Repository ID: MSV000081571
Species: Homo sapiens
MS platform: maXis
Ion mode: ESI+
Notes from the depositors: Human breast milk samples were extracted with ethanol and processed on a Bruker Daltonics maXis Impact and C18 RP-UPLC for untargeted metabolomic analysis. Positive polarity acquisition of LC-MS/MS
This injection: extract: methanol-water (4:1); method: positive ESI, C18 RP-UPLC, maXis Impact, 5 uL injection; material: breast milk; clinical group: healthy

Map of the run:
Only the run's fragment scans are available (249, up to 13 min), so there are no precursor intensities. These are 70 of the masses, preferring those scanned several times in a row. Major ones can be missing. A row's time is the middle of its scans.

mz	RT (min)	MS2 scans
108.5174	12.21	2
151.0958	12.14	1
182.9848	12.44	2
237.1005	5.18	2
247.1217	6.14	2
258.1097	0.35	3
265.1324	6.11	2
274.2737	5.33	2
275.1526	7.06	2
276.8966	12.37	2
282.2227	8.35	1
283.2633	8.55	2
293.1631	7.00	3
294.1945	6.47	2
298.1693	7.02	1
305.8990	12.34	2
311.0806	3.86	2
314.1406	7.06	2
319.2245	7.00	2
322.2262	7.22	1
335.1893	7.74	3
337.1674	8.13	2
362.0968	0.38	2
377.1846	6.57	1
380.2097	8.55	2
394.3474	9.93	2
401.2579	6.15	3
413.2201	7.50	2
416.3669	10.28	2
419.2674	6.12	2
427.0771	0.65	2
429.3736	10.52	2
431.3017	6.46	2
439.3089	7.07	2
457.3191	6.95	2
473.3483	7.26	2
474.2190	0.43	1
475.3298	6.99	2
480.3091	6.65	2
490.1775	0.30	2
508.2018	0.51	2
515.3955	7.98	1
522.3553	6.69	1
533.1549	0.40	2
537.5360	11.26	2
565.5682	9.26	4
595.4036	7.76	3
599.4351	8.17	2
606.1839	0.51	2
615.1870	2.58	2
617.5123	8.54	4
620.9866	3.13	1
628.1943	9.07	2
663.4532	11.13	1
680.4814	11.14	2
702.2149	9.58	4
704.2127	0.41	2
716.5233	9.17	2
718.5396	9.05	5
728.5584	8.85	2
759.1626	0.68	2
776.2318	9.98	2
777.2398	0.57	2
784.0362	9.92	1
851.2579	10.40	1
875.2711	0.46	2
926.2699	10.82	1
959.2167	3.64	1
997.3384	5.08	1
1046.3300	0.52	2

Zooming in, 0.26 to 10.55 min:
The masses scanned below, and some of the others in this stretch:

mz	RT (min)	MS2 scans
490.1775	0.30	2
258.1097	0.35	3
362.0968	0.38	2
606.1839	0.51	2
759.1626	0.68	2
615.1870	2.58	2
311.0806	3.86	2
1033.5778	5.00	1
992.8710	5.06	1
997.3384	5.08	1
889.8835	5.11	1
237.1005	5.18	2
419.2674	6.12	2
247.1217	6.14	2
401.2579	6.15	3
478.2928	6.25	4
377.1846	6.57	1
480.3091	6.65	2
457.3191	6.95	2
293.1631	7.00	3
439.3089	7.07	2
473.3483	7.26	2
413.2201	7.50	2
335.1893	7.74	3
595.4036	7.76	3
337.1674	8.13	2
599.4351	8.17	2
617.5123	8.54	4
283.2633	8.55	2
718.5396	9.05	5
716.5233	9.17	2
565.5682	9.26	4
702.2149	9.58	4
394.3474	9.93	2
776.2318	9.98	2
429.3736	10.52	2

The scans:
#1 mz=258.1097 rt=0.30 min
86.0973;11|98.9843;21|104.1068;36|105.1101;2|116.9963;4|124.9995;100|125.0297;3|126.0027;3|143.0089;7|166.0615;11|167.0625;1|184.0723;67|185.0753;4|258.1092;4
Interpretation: Glycero-3-phosphocholine, C8H20NO6P, [M+H]+, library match (level 2). SMILES C[N+](C)(C)CCOP(=O)([O-])OCC(O)CO. (Lipids and lipid-like molecules / Glycerophospholipids).
Fragment ions:
258.1092 C8H21NO6P+ precursor
124.9995 C2H6O4P+
104.1068 C5H14NO+ choline
98.9843 H4O4P+
86.0973 C5H12N+

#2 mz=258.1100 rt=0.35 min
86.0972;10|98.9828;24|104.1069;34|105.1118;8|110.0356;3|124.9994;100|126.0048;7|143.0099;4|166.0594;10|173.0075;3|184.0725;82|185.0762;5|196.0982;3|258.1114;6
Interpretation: C8H20NO6P, seen as [M+H]+. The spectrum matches Glycero-3-phosphocholine, C[N+](C)(C)CCOP(=O)([O-])OCC(O)CO (MSI level 2). (Lipids and lipid-like molecules / Glycerophospholipids).
Fragment ions:
258.1114 C8H21NO6P+ precursor
184.0725 C5H15NO4P+ phosphocholine head group
124.9994 C2H6O4P+
104.1069 C5H14NO+ choline
86.0972 C5H12N+

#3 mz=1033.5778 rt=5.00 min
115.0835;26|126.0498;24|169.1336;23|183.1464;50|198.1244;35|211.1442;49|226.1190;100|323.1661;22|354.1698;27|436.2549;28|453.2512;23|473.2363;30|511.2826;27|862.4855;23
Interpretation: Fragments with one fitting formula: 169.1336 C9H17N2O+.

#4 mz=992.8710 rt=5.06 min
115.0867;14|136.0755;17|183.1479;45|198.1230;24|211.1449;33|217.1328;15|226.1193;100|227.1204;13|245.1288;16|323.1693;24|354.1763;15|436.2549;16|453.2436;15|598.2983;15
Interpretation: Fragments with one fitting formula: 115.0867 C5H11N2O+.

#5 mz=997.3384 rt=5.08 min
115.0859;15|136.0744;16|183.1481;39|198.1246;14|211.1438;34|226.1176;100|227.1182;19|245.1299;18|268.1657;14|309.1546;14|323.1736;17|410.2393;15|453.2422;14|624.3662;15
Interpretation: Fragments with one fitting formula: 115.0859 C5H11N2O+.

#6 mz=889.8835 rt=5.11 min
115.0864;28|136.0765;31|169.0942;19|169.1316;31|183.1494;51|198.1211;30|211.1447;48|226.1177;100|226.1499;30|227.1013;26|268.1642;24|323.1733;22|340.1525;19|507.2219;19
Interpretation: Fragments with one fitting formula: 136.0765 C8H10NO+, 115.0864 C5H11N2O+.

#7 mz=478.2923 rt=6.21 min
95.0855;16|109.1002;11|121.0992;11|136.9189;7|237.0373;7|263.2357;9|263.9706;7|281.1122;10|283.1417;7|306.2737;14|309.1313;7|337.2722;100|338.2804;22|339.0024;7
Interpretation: lysophosphatidylethanolamine; LPE 18:2; C23H44NO7P; [M+H]+. Double-bond position and branching are not determined.
Fragment ions:
338.2804 C17H41NO3P+
337.2722 C21H37O3+
263.2357 C18H31O+
95.0855 C7H11+

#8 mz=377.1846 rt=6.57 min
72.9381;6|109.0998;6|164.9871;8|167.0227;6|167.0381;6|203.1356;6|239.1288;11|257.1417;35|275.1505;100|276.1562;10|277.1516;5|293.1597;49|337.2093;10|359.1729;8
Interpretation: Candidate ion formulas, none certain: C15H29N4O5S+, score 0.24.

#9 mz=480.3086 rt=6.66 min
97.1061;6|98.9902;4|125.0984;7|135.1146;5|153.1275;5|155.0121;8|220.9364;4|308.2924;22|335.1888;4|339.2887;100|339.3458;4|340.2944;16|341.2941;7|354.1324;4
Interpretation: [M+H]+ of LPE 18:1, C23H46NO7P (rule-based lipid annotation).
Fragment ions:
339.2887 C21H39O3+
153.1275 C10H17O+

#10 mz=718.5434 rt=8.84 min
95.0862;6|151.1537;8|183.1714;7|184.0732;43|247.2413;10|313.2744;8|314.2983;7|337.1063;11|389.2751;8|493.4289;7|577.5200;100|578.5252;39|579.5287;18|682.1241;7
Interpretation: Composition C39H77NO8P+; not identified further.
Fragment ions:
577.5200 C37H69O4+
313.2744 C19H37O3+
247.2413 C18H31+
184.0732 C5H15NO4P+
95.0862 C7H11+

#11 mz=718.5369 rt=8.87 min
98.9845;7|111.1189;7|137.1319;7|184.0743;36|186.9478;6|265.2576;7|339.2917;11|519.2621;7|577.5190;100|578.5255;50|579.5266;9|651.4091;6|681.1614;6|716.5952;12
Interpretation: Composition C39H77NO8P+; not identified further. Likely class: Glycerophospholipids.
Fragment ions:
578.5255 C33H73NO4P+
577.5190 C37H69O4+
339.2917 C24H37N+•
184.0743 C5H15NO4P+
137.1319 C10H17+
98.9845 H4O4P+

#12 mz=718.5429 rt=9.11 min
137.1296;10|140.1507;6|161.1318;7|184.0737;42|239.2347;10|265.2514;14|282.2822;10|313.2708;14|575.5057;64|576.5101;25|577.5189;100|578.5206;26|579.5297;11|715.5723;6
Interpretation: Composition C39H77NO8P+; not identified further. Likely class: Glycerophospholipids.
Fragment ions:
577.5189 C37H69O4+
575.5057 C37H67O4+
265.2514 C18H33O+
184.0737 C5H15NO4P+
161.1318 C12H17+

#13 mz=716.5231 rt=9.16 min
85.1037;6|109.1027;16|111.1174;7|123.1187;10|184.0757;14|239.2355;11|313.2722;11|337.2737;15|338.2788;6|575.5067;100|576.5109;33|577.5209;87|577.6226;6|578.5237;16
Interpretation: Composition C39H75NO8P+; not identified further. Likely class: Glycerophospholipids.
Fragment ions:
577.5209 C37H69O4+
337.2737 C21H37O3+
313.2722 C19H37O3+
184.0757 C12H10NO+
111.1174 C8H15+

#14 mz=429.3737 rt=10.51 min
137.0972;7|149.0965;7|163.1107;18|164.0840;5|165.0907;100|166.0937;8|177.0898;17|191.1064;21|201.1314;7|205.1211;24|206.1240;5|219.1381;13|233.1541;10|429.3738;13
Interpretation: Composition C29H49O2+; not identified further. Likely class: Prenol lipids.
Possible structures (probability):
12% Cc1c(C)c2c(c(C)c1O)C=CC(C)(CCCC(C)CCCC(C)CCCC(C)C)O2 as [M+H]+
9% Tocopherylquinone, CC1=C(C)C(=O)C(CCC(C)(O)CCCC(C)CCCC(C)CCCC(C)C)=C(C)C1=O as [M+H-H2O]+
4% Cc1c(C)c2c(c(C)c1O)CCC(C)(CCCC(C)CCCC(C)CCCC(C)(C)O)O2 as [M+H-H2O]+
3% 13-hydroxy-alpha-tocopherol, Cc1c(C)c2c(c(C)c1O)CCC(C)(CCCC(C)CCCC(C)CCCC(C)CO)O2 as [M+H-H2O]+
72% something else
Fragment ions:
429.3738 C29H49O2+ precursor
233.1541 C15H21O2+
219.1381 C14H19O2+
191.1064 C12H15O2+
165.0907 C10H13O2+
163.1107 C11H15O+
149.0965 C10H13O+

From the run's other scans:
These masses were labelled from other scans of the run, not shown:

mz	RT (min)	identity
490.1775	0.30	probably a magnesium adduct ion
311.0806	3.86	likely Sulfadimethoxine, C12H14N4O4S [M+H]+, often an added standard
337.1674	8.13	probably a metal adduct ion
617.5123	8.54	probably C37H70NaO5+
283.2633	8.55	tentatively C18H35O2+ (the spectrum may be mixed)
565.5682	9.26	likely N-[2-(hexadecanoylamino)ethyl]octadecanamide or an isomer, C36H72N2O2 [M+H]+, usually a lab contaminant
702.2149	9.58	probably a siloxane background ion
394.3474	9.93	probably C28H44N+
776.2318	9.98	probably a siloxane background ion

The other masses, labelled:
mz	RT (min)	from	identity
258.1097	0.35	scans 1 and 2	putatively Glycero-3-phosphocholine, C8H20NO6P [M+H]+
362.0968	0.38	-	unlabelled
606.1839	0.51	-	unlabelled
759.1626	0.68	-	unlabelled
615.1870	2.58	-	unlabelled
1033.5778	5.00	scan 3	unlabelled
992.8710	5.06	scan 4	unlabelled
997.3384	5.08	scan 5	unlabelled
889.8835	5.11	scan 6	unlabelled
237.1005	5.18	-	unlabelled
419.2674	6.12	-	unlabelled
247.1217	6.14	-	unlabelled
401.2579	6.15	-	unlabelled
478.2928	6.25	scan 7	LPE 18:2, C23H44NO7P [M+H]+
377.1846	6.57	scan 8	unlabelled
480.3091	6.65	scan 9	LPE 18:1, C23H46NO7P [M+H]+
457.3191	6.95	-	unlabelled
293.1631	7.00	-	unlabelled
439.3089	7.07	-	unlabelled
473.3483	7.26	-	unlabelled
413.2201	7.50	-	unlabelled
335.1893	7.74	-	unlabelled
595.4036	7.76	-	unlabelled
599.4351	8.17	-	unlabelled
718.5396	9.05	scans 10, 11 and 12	C39H77NO8P+
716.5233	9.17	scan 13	C39H75NO8P+
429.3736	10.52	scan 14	C29H49O2+